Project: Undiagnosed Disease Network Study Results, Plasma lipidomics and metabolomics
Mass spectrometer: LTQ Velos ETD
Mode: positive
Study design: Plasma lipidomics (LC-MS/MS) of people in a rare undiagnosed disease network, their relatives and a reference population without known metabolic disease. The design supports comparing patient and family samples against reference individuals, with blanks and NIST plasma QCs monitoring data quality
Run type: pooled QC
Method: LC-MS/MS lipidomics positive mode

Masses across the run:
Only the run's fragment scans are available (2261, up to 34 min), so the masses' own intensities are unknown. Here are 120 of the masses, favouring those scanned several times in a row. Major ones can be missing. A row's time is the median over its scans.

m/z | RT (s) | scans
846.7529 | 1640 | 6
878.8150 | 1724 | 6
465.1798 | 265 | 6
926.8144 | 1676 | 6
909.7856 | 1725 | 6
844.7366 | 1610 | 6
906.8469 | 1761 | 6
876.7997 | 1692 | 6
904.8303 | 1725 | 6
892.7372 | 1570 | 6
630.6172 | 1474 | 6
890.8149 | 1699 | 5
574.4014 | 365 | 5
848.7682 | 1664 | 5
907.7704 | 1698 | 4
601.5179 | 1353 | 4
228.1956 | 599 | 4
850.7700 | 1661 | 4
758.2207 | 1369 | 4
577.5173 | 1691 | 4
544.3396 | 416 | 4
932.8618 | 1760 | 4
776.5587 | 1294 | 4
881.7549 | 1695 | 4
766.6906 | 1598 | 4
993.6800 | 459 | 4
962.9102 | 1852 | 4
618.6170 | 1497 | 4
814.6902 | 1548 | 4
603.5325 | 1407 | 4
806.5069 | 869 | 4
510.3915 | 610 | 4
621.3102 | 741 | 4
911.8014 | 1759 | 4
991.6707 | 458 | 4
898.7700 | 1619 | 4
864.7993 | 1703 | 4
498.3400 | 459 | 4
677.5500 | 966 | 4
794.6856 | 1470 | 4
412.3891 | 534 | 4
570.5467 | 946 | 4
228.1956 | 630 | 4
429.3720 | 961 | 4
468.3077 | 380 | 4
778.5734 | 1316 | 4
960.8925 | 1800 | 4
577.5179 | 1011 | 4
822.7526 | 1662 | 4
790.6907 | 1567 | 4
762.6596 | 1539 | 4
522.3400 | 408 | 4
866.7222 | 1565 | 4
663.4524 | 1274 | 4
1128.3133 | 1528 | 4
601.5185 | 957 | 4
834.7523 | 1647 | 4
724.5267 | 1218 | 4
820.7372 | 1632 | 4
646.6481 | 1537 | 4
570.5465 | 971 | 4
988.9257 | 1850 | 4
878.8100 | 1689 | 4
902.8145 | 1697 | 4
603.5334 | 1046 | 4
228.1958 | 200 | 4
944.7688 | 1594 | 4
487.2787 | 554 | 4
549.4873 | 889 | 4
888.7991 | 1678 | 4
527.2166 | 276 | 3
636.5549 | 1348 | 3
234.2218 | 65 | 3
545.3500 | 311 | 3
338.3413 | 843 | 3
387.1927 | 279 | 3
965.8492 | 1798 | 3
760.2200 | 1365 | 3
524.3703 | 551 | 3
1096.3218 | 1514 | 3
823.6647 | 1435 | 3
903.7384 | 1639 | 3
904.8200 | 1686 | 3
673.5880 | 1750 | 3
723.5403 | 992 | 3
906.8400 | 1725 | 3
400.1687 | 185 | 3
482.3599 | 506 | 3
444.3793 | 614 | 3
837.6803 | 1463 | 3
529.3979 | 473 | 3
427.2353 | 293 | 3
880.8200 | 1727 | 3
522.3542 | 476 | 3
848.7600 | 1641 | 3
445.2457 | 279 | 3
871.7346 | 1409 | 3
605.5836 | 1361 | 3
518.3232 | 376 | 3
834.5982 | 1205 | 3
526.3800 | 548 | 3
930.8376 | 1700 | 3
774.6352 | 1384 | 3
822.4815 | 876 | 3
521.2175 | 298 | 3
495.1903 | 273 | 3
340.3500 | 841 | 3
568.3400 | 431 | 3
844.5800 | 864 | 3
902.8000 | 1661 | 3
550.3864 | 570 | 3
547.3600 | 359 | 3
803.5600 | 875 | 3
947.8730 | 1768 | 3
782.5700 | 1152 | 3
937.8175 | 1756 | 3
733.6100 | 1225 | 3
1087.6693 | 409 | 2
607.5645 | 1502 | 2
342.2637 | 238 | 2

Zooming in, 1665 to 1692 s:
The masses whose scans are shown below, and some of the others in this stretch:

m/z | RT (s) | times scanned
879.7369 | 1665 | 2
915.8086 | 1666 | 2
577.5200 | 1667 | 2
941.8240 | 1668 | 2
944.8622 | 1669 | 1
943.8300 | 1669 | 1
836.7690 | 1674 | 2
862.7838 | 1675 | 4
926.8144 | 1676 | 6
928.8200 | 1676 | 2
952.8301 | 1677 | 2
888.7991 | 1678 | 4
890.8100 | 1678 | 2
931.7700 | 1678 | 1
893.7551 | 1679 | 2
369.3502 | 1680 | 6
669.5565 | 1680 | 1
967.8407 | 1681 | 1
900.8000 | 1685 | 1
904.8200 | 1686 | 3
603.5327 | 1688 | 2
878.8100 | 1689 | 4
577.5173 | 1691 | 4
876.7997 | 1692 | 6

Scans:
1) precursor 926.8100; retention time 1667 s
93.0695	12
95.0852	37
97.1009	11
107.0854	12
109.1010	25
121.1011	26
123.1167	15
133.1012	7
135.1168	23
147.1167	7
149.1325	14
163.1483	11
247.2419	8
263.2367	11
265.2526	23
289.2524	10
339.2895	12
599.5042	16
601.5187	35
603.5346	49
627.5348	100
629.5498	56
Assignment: Ion formula probably C59H108NO6+.
Assigned peaks:
- 93.0695: C7H9+
- 95.0852: C7H11+
- 97.1009: C7H13+
- 107.0854: C8H11+
- 109.1010: C8H13+
- 121.1011: C9H13+
- 123.1167: C9H15+
- 133.1012: C10H13+
- 135.1168: C10H15+
- 147.1167: C11H15+
- 149.1325: C11H17+
- 163.1483: C12H19+
- 247.2419: C18H31+
- 263.2367: C18H31O+
- 265.2526: C18H33O+
- 289.2524: C20H33O+
- 339.2895: C21H39O3+
- 599.5042: C39H67O4+
- 601.5187: C39H69O4+
- 603.5346: C39H71O4+
- 627.5348: C41H71O4+
- 629.5498: C41H73O4+

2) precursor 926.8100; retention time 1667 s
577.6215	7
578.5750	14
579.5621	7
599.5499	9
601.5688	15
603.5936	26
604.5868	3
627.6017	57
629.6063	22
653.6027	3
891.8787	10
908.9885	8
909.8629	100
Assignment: The ion is C59H106NO6+. The selected precursor is its M+2 isotope peak.

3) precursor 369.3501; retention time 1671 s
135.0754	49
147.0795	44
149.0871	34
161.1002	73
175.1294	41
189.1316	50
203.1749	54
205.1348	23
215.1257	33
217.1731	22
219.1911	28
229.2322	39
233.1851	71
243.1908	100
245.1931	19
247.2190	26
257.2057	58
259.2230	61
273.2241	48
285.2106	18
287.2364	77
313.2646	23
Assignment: The ion is C27H45+. A better scan would help confirm this. Some main peaks are unassigned, so the spectrum may be mixed.

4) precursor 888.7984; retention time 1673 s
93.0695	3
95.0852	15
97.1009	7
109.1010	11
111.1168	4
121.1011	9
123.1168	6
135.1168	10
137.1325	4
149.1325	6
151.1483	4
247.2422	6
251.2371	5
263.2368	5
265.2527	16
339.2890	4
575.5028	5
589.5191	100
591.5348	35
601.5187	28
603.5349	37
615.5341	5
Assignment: triacylglycerol; TG 53:3; C56H102O6; [M+NH4]+.
Assigned peaks:
- 95.0852: C7H11+
- 97.1009: C7H13+
- 109.1010: C8H13+
- 121.1011: C9H13+
- 123.1168: C9H15+
- 135.1168: C10H15+
- 137.1325: C10H17+
- 149.1325: C11H17+
- 247.2422: C18H31+
- 251.2371: C17H31O+
- 263.2368: C18H31O+
- 265.2527: C18H33O+
- 339.2890: C21H39O3+
- 575.5028: C37H67O4+
- 589.5191: C38H69O4+
- 591.5348: C38H71O4+
- 601.5187: C39H69O4+
- 603.5349: C39H71O4+
- 615.5341: C40H71O4+

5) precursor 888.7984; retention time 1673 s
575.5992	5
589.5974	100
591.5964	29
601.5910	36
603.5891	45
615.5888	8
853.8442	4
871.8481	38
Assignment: The ion is C56H106NO6+. A better scan would help confirm this.

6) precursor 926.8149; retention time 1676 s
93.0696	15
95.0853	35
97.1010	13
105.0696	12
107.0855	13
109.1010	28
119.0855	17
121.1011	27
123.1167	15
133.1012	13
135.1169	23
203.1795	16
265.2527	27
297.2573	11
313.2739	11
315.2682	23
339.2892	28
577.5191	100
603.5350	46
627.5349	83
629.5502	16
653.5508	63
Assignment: Lipid: TG 56:5 (C59H104O6, [M+NH4]+). Only the total of carbons and double bonds is known.
Assigned peaks:
- 93.0696: C7H9+
- 95.0853: C7H11+
- 97.1010: C7H13+
- 105.0696: C8H9+
- 107.0855: C8H11+
- 109.1010: C8H13+
- 119.0855: C9H11+
- 121.1011: C9H13+
- 123.1167: C9H15+
- 133.1012: C10H13+
- 135.1169: C10H15+
- 203.1795: C15H23+
- 265.2527: C18H33O+
- 297.2573: C22H33+
- 313.2739: C19H37O3+
- 315.2682: C22H35O+
- 339.2892: C21H39O3+
- 577.5191: C37H69O4+
- 603.5350: C39H71O4+
- 627.5349: C41H71O4+
- 629.5502: C41H73O4+
- 653.5508: C43H73O4+

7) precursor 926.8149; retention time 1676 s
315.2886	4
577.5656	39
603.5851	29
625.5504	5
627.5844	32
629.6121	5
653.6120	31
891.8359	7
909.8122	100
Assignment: The ion is C59H108NO6+. Class: Glycerolipids. A better scan would help confirm this.
Assigned peaks:
- 603.5851: C44H75+
- 653.6120: C44H79NO2+•
- 909.8122: C59H107NO5+•

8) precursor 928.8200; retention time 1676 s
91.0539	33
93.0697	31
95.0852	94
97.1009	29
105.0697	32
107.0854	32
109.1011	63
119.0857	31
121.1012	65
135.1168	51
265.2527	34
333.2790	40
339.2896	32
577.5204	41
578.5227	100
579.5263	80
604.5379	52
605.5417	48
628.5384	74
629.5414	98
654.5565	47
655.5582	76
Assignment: The ion is C59H108NO6+. Class: Glycerolipids. The selected precursor is its M+2 isotope peak.

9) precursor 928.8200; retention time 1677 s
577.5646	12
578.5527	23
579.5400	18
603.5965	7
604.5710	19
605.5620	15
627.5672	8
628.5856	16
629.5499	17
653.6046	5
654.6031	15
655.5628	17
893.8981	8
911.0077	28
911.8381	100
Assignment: The ion is C59H108NO6+. The selected precursor is its M+2 isotope peak.

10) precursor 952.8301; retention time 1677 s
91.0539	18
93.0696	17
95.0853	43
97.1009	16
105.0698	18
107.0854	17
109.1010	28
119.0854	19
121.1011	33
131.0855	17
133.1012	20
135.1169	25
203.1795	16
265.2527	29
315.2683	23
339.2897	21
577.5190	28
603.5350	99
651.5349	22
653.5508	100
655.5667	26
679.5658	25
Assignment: triacylglycerol; TG 58:6; C61H106O6; [M+NH4]+.
Assigned peaks:
- 91.0539: C7H7+
- 93.0696: C7H9+
- 95.0853: C7H11+
- 97.1009: C7H13+
- 105.0698: C8H9+
- 107.0854: C8H11+
- 109.1010: C8H13+
- 119.0854: C9H11+
- 121.1011: C9H13+
- 131.0855: C10H11+
- 133.1012: C10H13+
- 135.1169: C10H15+
- 203.1795: C15H23+
- 265.2527: C18H33O+
- 315.2683: C22H35O+
- 339.2897: C21H39O3+
- 577.5190: C37H69O4+
- 603.5350: C39H71O4+
- 651.5349: C43H71O4+
- 653.5508: C43H73O4+
- 655.5667: C43H75O4+
- 679.5658: C45H75O4+

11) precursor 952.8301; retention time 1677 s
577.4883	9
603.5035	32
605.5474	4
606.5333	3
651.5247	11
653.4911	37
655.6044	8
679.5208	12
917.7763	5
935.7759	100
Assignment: Ion formula probably C61H110NO6+. Some main peaks are unassigned, so the spectrum may be mixed.

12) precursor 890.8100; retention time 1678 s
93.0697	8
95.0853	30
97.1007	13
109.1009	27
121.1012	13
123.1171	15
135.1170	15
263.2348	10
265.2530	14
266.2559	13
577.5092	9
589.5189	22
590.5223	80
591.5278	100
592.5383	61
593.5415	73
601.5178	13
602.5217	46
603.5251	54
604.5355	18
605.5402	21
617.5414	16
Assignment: Ion formula probably C56H106NO6+. The selected precursor is its M+2 isotope peak.

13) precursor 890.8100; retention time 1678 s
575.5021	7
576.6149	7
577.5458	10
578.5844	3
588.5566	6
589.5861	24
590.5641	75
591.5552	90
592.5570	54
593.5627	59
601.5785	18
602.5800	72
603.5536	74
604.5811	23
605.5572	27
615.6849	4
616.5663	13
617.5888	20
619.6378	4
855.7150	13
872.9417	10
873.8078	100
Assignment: Ion formula probably C56H106NO6+. The selected precursor is its M+2 isotope peak.

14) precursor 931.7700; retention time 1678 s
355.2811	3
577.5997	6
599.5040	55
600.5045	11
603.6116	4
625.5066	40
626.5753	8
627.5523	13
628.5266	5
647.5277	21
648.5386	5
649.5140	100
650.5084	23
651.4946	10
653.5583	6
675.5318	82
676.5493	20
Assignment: Comes out with scan 6, and the two masses fit one molecule, C59H104O6, as [M+NH4]+ there and [M+Na]+ here. So this ion is probably C59H104NaO6+.
Assigned peaks:
- 599.5040: C39H67O4+
- 649.5140: C41H70NaO4+
- 651.4946: C40H68NaO5+
- 675.5318: C43H72NaO4+

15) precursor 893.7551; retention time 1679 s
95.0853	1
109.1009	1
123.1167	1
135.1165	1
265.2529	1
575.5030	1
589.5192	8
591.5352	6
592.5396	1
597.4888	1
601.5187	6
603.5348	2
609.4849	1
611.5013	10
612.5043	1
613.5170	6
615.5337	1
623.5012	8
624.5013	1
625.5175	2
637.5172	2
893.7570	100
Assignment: Comes out with scan 4, and the two masses fit one molecule, C56H102O6, as [M+NH4]+ there and [M+Na]+ here. The ion is then C56H102NaO6+.
Assigned peaks:
- 95.0853: C7H11+
- 109.1009: C8H13+
- 123.1167: C9H15+
- 135.1165: C10H15+
- 265.2529: C18H33O+
- 575.5030: C37H67O4+
- 589.5192: C38H69O4+
- 591.5352: C38H71O4+
- 597.4888: C39H65O4+
- 601.5187: C39H69O4+
- 603.5348: C39H71O4+
- 609.4849: C38H66NaO4+
- 623.5012: C39H68NaO4+
- 637.5172: C40H70NaO4+
- 893.7570: C56H102NaO6+ precursor

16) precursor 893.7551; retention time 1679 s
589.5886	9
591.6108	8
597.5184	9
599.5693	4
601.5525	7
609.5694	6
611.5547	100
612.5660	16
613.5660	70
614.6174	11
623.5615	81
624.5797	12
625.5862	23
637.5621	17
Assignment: Comes out with scan 4, and the two masses fit one molecule, C56H102O6, as [M+NH4]+ there and [M+Na]+ here. The ion is then C56H102NaO6+.
Assigned peaks:
- 589.5886: C38H78NaO2+
- 601.5525: C38H74NaO3+
- 623.5615: C39H75O5+

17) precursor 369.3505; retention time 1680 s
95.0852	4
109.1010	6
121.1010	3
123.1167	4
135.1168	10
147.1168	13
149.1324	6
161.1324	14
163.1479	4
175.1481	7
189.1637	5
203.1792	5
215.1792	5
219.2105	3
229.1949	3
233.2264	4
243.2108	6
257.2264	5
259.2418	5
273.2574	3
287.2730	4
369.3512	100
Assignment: The ion is C27H45+. Class: Steroids and steroid derivatives.
Assigned peaks:
- 95.0852: C7H11+
- 109.1010: C8H13+
- 121.1010: C9H13+
- 123.1167: C9H15+
- 135.1168: C10H15+
- 147.1168: C11H15+
- 149.1324: C11H17+
- 161.1324: C12H17+
- 163.1479: C12H19+
- 175.1481: C13H19+
- 189.1637: C14H21+
- 203.1792: C15H23+
- 215.1792: C16H23+
- 219.2105: C16H27+
- 229.1949: C17H25+
- 233.2264: C17H29+
- 243.2108: C18H27+
- 257.2264: C19H29+
- 259.2418: C19H31+
- 273.2574: C20H33+ (loss of C7H12)
- 287.2730: C21H35+ (loss of C6H10)
- 369.3512: C27H45+ precursor

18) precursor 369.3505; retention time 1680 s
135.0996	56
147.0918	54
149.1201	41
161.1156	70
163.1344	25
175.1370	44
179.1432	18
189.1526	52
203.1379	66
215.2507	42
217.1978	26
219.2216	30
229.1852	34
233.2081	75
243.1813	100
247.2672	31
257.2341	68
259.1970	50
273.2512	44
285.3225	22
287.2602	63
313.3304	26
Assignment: The ion is C27H45+. A better scan would help confirm this. Some main peaks are unassigned, so the spectrum may be mixed.

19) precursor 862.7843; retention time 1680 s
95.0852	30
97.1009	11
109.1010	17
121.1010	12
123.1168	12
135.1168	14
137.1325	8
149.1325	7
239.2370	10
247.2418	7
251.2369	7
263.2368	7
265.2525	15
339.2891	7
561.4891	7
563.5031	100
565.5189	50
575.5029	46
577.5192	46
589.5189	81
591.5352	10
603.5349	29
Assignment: Lipid: TG 51:2 (C54H100O6, [M+NH4]+).
Assigned peaks:
- 95.0852: C7H11+
- 97.1009: C7H13+
- 109.1010: C8H13+
- 121.1010: C9H13+
- 123.1168: C9H15+
- 135.1168: C10H15+
- 137.1325: C10H17+
- 149.1325: C11H17+
- 239.2370: C16H31O+
- 247.2418: C18H31+
- 251.2369: C17H31O+
- 263.2368: C18H31O+
- 265.2525: C18H33O+
- 339.2891: C21H39O3+
- 561.4891: C36H65O4+
- 563.5031: C36H67O4+
- 565.5189: C36H69O4+
- 575.5029: C37H67O4+
- 577.5192: C37H69O4+
- 589.5189: C38H69O4+
- 591.5352: C38H71O4+
- 603.5349: C39H71O4+

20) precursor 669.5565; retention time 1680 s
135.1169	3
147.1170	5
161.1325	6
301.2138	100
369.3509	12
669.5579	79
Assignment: Tentatively the lipid CE 18:3 (C45H74O2, [M+Na]+).
Assigned peaks:
- 147.1170: C11H15+
- 161.1325: C12H17+
- 301.2138: C18H30NaO2+
- 369.3509: C27H45+
- 669.5579: C45H74NaO2+ precursor

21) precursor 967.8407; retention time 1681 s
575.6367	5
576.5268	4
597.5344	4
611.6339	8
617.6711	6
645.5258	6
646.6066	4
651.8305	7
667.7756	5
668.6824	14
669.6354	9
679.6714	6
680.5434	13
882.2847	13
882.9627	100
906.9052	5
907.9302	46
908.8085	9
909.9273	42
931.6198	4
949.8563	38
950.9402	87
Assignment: Ion formula probably C61H111N2O6+. This ion alone may not settle the call. Some main peaks are unassigned, so the spectrum may be mixed.

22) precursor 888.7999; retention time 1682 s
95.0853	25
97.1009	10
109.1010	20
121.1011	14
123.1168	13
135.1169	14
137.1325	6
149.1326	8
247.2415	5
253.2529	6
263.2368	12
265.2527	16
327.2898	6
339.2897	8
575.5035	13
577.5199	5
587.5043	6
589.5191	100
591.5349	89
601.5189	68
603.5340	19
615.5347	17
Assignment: [M+NH4]+ of TG 53:3, C56H102O6 (rule-based lipid annotation).
Assigned peaks:
- 95.0853: C7H11+
- 97.1009: C7H13+
- 109.1010: C8H13+
- 121.1011: C9H13+
- 123.1168: C9H15+
- 135.1169: C10H15+
- 137.1325: C10H17+
- 149.1326: C11H17+
- 247.2415: C18H31+
- 253.2529: C17H33O+
- 263.2368: C18H31O+
- 265.2527: C18H33O+
- 327.2898: C20H39O3+
- 339.2897: C21H39O3+
- 575.5035: C37H67O4+
- 577.5199: C37H69O4+
- 587.5043: C38H67O4+
- 589.5191: C38H69O4+
- 591.5349: C38H71O4+
- 601.5189: C39H69O4+
- 603.5340: C39H71O4+
- 615.5347: C40H71O4+

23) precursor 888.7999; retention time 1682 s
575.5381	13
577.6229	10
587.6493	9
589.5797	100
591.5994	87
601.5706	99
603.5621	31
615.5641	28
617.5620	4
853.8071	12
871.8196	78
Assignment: Ion formula probably C56H106NO6+.

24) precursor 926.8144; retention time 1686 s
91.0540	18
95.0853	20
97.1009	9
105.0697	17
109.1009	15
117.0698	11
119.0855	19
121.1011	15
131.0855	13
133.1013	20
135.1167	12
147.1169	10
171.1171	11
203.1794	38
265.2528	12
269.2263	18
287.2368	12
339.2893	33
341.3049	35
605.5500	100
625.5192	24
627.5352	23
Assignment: Level 3: TG 56:5 | C59H104O6 | [M+NH4]+.
Assigned peaks:
- 91.0540: C7H7+
- 95.0853: C7H11+
- 97.1009: C7H13+
- 105.0697: C8H9+
- 109.1009: C8H13+
- 117.0698: C9H9+
- 119.0855: C9H11+
- 121.1011: C9H13+
- 131.0855: C10H11+
- 133.1013: C10H13+
- 135.1167: C10H15+
- 147.1169: C11H15+
- 171.1171: C13H15+
- 203.1794: C15H23+
- 265.2528: C18H33O+
- 269.2263: C20H29+
- 287.2368: C20H31O+
- 339.2893: C21H39O3+
- 341.3049: C21H41O3+
- 605.5500: C39H73O4+
- 625.5192: C41H69O4+
- 627.5352: C41H71O4+

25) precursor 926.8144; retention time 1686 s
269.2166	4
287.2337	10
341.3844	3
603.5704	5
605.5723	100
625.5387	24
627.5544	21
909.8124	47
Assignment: Ion formula probably C59H108NO6+.
Assigned peaks:
- 603.5704: C40H75O3+
- 625.5387: C38H73O6+
- 627.5544: C38H75O6+
- 909.8124: C59H107NO5+•

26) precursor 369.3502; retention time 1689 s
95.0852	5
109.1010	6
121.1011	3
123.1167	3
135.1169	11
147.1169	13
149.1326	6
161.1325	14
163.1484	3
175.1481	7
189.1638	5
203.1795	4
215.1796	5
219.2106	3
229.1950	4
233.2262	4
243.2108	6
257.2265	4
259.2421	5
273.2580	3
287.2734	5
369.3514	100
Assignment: The ion is C27H45+. Class: Steroids and steroid derivatives.
Assigned peaks:
- 95.0852: C7H11+
- 109.1010: C8H13+
- 121.1011: C9H13+
- 123.1167: C9H15+
- 135.1169: C10H15+
- 147.1169: C11H15+
- 149.1326: C11H17+
- 161.1325: C12H17+
- 163.1484: C12H19+
- 175.1481: C13H19+
- 189.1638: C14H21+
- 203.1795: C15H23+
- 215.1796: C16H23+
- 219.2106: C16H27+
- 229.1950: C17H25+
- 233.2262: C17H29+
- 243.2108: C18H27+
- 257.2265: C19H29+
- 259.2421: C19H31+
- 273.2580: C20H33+ (loss of C7H12)
- 287.2734: C21H35+ (loss of C6H10)
- 369.3514: C27H45+ precursor

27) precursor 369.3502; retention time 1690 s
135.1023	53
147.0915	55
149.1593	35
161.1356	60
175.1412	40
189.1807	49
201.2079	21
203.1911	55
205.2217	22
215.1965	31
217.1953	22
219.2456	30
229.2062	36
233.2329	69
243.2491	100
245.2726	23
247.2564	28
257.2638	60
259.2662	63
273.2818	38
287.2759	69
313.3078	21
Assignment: Ion formula probably C27H45+. A better scan would help confirm this. Some main peaks are unassigned, so the spectrum may be mixed.

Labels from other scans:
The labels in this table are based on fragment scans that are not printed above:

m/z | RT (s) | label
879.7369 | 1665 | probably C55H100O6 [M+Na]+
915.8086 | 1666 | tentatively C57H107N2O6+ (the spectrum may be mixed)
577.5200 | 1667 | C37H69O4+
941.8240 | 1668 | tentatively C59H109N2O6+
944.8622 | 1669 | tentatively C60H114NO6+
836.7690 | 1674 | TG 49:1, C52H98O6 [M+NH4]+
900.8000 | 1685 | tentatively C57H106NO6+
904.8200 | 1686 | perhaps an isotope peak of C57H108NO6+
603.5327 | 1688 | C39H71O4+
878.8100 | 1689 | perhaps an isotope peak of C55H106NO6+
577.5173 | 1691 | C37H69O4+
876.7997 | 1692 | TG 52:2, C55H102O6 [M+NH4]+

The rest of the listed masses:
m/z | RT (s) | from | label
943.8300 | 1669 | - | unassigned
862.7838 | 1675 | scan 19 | TG 51:2, C54H100O6 [M+NH4]+
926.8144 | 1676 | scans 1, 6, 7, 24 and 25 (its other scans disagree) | TG 56:5, C59H104O6 [M+NH4]+
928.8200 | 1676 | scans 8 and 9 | perhaps an isotope peak of C59H108NO6+
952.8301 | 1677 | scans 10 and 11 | TG 58:6, C61H106O6 [M+NH4]+
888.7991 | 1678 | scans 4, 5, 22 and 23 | TG 53:3, C56H102O6 [M+NH4]+
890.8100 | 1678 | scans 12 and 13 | perhaps an isotope peak of C56H106NO6+
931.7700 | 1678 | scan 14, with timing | probably [M+Na]+ of the molecule that gives 926.8144 (TG 56:5)
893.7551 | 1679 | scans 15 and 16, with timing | probably [M+Na]+ of the molecule that gives 888.7991 (TG 53:3)
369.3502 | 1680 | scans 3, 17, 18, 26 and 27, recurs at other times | probably C27H45+ (the spectrum may be mixed) (perhaps background, or a peak's tail)
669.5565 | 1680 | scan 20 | tentatively CE 18:3, C45H74O2 [M+Na]+
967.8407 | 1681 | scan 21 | tentatively C61H111N2O6+ (the spectrum may be mixed)

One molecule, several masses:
- At 1676 s, 2 masses probably come from one molecule, TG 56:5 (C59H104O6): 926.8144 [M+NH4]+ and 931.7700 [M+Na]+.
- At 1678 s, 2 masses probably come from one molecule, TG 53:3 (C56H102O6): 888.7991 [M+NH4]+ and 893.7551 [M+Na]+.